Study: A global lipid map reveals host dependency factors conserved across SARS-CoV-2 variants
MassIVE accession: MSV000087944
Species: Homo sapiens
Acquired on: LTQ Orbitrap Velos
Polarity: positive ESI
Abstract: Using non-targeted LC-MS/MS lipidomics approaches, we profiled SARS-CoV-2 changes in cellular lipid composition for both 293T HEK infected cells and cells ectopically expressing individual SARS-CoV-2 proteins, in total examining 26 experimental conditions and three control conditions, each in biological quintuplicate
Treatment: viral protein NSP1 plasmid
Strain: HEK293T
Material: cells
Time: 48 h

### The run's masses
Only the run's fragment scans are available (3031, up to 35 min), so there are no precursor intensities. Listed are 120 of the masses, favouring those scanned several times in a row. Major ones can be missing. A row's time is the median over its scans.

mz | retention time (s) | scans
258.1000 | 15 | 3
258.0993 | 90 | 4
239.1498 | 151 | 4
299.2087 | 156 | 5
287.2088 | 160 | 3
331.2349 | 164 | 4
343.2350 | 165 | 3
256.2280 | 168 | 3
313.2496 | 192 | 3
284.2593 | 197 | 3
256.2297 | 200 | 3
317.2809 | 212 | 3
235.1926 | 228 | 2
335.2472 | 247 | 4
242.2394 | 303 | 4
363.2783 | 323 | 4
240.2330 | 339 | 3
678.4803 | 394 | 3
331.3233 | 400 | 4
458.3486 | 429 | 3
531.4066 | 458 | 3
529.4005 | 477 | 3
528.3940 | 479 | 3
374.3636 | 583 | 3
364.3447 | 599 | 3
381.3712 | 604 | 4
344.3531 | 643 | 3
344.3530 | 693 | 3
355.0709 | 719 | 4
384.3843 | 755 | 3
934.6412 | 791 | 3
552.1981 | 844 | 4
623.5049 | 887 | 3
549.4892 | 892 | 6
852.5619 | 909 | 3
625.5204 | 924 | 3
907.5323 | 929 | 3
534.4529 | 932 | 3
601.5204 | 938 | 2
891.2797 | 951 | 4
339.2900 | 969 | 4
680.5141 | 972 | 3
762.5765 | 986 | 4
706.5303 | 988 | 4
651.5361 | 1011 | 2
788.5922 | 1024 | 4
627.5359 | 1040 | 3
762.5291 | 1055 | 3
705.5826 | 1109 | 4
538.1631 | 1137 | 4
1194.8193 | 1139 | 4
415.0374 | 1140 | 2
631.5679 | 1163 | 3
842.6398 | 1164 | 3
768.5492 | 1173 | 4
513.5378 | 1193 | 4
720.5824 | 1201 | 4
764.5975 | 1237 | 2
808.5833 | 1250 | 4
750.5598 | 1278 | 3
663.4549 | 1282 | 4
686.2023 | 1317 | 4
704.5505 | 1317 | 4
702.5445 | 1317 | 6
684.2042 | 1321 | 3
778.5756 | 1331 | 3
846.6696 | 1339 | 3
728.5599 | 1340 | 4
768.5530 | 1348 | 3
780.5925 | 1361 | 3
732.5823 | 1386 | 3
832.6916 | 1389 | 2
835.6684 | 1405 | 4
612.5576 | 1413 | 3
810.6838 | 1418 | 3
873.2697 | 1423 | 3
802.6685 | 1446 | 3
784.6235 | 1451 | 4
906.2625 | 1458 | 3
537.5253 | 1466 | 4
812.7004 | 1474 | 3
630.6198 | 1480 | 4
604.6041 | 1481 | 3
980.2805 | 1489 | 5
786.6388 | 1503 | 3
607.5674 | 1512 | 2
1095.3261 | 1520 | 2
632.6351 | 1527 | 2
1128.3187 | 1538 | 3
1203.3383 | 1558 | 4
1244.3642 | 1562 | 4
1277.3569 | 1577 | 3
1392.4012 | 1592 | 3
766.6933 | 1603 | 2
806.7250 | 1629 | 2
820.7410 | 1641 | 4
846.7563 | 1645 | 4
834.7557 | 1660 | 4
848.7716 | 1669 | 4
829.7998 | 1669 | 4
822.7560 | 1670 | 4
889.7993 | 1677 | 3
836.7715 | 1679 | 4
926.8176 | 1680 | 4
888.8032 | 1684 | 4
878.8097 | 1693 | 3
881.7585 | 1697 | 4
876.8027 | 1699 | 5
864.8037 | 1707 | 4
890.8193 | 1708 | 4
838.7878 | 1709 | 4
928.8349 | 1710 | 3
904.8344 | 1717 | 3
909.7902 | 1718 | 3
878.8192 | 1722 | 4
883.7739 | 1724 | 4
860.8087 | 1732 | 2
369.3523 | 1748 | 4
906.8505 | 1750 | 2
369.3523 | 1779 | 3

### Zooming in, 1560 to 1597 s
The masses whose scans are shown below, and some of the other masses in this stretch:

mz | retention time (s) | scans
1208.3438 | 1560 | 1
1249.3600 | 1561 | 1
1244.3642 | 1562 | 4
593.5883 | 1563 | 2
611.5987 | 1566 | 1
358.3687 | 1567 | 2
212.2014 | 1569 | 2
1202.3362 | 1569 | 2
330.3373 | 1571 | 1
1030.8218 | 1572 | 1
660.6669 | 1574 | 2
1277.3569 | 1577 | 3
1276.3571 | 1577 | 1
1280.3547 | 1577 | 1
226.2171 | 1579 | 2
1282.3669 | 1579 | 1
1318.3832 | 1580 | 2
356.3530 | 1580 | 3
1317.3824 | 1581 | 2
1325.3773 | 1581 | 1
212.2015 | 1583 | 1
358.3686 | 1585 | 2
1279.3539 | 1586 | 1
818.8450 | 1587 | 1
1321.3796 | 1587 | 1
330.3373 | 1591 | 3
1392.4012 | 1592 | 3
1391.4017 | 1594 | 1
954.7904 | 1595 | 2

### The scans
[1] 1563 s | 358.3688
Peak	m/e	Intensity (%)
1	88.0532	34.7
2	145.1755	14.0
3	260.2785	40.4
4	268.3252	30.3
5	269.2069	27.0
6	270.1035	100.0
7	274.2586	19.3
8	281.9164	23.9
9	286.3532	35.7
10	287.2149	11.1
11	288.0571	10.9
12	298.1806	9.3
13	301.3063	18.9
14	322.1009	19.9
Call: Best ion formula, uncertain: C22H48NO2+. Much of the strong signal is not assigned to this ion.

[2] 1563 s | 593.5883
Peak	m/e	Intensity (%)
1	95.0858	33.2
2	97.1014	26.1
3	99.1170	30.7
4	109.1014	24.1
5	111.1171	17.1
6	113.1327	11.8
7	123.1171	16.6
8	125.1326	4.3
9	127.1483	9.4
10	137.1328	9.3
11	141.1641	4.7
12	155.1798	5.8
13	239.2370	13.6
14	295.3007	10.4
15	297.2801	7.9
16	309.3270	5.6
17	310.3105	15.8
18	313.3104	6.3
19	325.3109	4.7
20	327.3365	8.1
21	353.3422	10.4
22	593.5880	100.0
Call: Best ion formula, uncertain: C39H77O3+. Another ion of the same compound would help confirm this.
Peak formulas, by exact mass: 593.5880: precursor; 353.3422: C23H45O2+; 325.3109: C21H41O2+; 313.3104: C20H41O2+; 297.2801: C19H37O2+; 295.3007: C20H39O+; 239.2370: C16H31O+; 155.1798: C11H23+; 141.1641: C10H21+; 137.1328: C10H17+; 127.1483: C9H19+; 125.1326: C9H17+; 123.1171: C9H15+; 113.1327: C8H17+; 111.1171: C8H15+; 109.1014: C8H13+; 99.1170: C7H15+; 97.1014: C7H13+; 95.0858: C7H11+

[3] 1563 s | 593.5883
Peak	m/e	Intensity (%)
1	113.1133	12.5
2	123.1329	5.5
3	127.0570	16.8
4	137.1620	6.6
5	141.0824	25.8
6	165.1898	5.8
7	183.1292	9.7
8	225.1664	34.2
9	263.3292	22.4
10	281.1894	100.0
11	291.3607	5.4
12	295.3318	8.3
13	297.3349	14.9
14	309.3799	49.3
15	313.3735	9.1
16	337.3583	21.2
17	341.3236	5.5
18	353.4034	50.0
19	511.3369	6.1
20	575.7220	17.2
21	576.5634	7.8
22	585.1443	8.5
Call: Best ion formula, uncertain: C39H77O3+. Another ion of the same compound would help confirm this. Much of the strong signal is not assigned to this ion.

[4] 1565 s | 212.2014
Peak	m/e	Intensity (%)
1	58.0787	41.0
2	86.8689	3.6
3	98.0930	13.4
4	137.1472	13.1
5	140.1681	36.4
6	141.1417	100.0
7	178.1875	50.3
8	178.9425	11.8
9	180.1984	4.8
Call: Best ion formula, uncertain: C13H26NO+. Much of the strong signal is not assigned to this ion.

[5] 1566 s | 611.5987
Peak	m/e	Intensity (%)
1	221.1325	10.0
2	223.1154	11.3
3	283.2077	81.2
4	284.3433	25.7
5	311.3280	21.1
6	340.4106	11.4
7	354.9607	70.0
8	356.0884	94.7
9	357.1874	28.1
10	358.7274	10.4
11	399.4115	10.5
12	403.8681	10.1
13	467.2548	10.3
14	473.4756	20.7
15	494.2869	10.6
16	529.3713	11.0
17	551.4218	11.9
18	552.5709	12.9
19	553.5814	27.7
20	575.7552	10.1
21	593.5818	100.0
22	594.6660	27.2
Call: Best ion formula, uncertain: C39H79O4+.

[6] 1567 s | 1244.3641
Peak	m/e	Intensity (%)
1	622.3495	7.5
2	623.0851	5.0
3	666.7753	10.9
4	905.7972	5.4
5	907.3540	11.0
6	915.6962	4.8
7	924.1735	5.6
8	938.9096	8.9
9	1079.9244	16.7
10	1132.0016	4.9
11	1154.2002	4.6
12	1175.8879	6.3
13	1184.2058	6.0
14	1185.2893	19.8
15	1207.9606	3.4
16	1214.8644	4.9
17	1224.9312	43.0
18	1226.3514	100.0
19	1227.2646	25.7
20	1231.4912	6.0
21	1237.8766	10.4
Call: Mass differences fit H2O to 1226.3514, C3H9N to 1185.2893.

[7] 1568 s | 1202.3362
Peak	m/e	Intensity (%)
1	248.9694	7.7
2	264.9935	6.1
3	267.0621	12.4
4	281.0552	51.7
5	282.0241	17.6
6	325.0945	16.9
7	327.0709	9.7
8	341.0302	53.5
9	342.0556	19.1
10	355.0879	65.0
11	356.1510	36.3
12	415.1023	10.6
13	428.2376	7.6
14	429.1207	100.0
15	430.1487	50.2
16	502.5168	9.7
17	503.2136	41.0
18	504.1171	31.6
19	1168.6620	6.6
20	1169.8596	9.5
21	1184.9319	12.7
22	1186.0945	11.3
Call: Likely siloxane background ion. A better scan would help confirm this.

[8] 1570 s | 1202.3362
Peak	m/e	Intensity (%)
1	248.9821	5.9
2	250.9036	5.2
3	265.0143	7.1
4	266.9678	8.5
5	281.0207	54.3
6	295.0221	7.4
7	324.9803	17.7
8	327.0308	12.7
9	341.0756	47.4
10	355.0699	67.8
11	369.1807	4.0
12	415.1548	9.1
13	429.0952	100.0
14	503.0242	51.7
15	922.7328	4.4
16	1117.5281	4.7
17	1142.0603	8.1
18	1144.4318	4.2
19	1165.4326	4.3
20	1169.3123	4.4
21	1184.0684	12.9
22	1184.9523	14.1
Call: Likely siloxane background ion. A better scan would help confirm this.

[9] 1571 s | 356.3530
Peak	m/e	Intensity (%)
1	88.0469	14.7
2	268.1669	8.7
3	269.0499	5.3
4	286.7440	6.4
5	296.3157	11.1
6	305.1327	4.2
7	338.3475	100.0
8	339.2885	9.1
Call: Best ion formula, uncertain: C22H46NO2+.

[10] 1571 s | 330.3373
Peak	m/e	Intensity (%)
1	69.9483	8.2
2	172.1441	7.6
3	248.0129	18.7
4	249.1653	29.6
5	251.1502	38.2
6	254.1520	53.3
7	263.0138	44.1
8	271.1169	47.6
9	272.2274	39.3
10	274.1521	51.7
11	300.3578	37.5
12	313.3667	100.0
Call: The ion is C20H44NO2+. Much of the strong signal is not assigned to this ion.

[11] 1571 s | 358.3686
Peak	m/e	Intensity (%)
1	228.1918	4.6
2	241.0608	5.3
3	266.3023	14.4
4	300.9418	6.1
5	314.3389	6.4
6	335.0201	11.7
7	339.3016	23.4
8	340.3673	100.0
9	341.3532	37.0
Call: Best ion formula, uncertain: C22H48NO2+.

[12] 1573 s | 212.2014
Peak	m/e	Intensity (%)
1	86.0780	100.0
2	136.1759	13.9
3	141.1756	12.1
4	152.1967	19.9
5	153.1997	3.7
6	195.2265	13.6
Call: Best ion formula, uncertain: C13H26NO+. Much of the strong signal is not assigned to this ion.

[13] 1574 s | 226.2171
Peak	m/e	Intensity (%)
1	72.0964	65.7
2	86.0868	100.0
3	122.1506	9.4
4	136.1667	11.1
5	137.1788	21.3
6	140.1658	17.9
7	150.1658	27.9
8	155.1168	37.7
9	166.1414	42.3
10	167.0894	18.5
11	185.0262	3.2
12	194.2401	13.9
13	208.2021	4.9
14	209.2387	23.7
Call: Best ion formula, uncertain: C14H28NO+. A better scan would help confirm this. Much of the strong signal is not assigned to this ion.

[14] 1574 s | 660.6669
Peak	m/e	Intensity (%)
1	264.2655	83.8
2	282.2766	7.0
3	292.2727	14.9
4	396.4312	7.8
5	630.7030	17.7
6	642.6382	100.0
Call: Best ion formula, uncertain: C44H86NO2+. A better scan would help confirm this. Much of the strong signal is not assigned to this ion.

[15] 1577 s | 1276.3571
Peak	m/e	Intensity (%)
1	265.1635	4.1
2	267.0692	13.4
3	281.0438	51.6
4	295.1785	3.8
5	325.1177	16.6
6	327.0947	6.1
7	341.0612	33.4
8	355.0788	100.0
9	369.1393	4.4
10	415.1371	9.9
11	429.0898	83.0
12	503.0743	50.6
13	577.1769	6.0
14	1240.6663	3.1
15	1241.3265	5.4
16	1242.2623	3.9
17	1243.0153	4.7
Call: Likely siloxane background ion. A better scan would help confirm this.

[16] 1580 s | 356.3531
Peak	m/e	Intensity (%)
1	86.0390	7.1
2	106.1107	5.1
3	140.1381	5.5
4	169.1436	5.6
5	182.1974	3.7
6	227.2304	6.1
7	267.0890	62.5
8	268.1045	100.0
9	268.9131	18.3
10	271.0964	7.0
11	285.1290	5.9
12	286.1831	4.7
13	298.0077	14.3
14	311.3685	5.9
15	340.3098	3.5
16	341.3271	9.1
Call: The ion is C22H46NO2+. Much of the strong signal is not assigned to this ion.

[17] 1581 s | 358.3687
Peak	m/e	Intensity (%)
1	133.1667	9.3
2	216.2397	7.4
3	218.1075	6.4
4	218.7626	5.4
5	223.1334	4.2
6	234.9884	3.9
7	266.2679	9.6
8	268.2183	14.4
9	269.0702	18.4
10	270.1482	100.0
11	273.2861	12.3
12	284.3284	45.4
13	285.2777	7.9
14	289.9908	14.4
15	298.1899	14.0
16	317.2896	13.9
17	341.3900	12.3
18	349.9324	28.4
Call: Best ion formula, uncertain: C22H48NO2+. Much of the strong signal is not assigned to this ion.

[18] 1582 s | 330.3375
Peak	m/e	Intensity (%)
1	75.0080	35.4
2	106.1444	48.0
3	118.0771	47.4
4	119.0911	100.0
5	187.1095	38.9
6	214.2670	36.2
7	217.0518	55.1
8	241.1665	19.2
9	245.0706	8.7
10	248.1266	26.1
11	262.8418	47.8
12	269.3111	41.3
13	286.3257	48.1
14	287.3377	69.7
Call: Best ion formula, uncertain: C20H44NO2+. Much of the strong signal is not assigned to this ion.

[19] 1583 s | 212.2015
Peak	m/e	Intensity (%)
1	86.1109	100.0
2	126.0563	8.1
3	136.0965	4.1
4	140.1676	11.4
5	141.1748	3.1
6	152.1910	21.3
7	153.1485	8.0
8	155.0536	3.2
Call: The ion is C13H26NO+. A better scan would help confirm this. Much of the strong signal is not assigned to this ion.

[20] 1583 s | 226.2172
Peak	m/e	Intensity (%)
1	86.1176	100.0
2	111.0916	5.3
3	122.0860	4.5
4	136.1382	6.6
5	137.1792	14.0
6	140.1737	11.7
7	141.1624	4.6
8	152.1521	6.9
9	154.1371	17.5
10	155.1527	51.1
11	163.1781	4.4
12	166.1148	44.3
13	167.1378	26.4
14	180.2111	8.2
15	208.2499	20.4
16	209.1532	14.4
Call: Best ion formula, uncertain: C14H28NO+. A better scan would help confirm this. Much of the strong signal is not assigned to this ion.

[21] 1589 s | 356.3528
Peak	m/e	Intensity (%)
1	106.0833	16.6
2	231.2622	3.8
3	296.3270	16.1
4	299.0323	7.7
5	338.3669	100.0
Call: The ion is C22H46NO2+. Much of the strong signal is not assigned to this ion.

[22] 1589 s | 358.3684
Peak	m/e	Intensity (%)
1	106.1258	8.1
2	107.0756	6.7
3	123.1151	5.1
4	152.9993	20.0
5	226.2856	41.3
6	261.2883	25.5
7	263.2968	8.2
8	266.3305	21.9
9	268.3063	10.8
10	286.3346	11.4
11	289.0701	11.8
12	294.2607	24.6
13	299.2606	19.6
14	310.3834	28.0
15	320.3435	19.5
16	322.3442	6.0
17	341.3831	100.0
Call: Best ion formula, uncertain: C22H48NO2+. Much of the strong signal is not assigned to this ion.

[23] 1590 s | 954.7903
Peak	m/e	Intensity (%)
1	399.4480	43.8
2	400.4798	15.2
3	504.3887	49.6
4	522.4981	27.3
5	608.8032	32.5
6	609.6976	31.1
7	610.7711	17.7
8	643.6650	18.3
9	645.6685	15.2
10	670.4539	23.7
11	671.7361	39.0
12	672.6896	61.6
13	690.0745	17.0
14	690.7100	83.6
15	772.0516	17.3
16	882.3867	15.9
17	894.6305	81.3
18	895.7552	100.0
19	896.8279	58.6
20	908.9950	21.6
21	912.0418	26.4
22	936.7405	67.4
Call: Best ion formula, uncertain: C56H109NO8P+. Another ion of the same compound would help confirm this.

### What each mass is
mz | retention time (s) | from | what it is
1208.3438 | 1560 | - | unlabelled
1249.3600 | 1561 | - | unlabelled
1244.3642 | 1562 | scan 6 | unlabelled
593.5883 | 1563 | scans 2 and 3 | tentatively C39H77O3+
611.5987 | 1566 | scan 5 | tentatively C39H79O4+
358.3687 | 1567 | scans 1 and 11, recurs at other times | tentatively C22H48NO2+ (the spectrum may be mixed) (perhaps background, or a peak's tail)
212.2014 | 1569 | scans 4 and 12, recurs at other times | tentatively C13H26NO+ (the spectrum may be mixed) (perhaps background, or a peak's tail)
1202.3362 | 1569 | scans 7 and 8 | probably a siloxane background ion
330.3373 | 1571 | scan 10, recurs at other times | probably C20H44NO2+ (the spectrum may be mixed) (perhaps background, or a peak's tail)
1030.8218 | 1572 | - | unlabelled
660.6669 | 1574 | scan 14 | tentatively C44H86NO2+ (the spectrum may be mixed)
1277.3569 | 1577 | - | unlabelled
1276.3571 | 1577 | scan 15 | probably a siloxane background ion
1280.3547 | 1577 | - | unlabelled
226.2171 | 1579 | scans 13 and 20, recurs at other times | tentatively C14H28NO+ (the spectrum may be mixed) (perhaps background, or a peak's tail)
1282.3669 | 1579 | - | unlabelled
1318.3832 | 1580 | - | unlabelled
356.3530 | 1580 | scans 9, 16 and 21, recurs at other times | tentatively C22H46NO2+ (perhaps background, or a peak's tail)
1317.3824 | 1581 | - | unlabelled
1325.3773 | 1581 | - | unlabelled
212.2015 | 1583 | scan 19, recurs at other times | probably C13H26NO+ (the spectrum may be mixed) (perhaps background, or a peak's tail)
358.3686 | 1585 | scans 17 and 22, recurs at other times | tentatively C22H48NO2+ (the spectrum may be mixed) (perhaps background, or a peak's tail)
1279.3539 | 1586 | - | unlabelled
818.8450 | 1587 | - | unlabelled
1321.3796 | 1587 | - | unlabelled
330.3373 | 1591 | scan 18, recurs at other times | tentatively C20H44NO2+ (the spectrum may be mixed) (perhaps background, or a peak's tail)
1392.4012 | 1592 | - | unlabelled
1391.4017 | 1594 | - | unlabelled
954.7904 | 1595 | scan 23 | tentatively C56H109NO8P+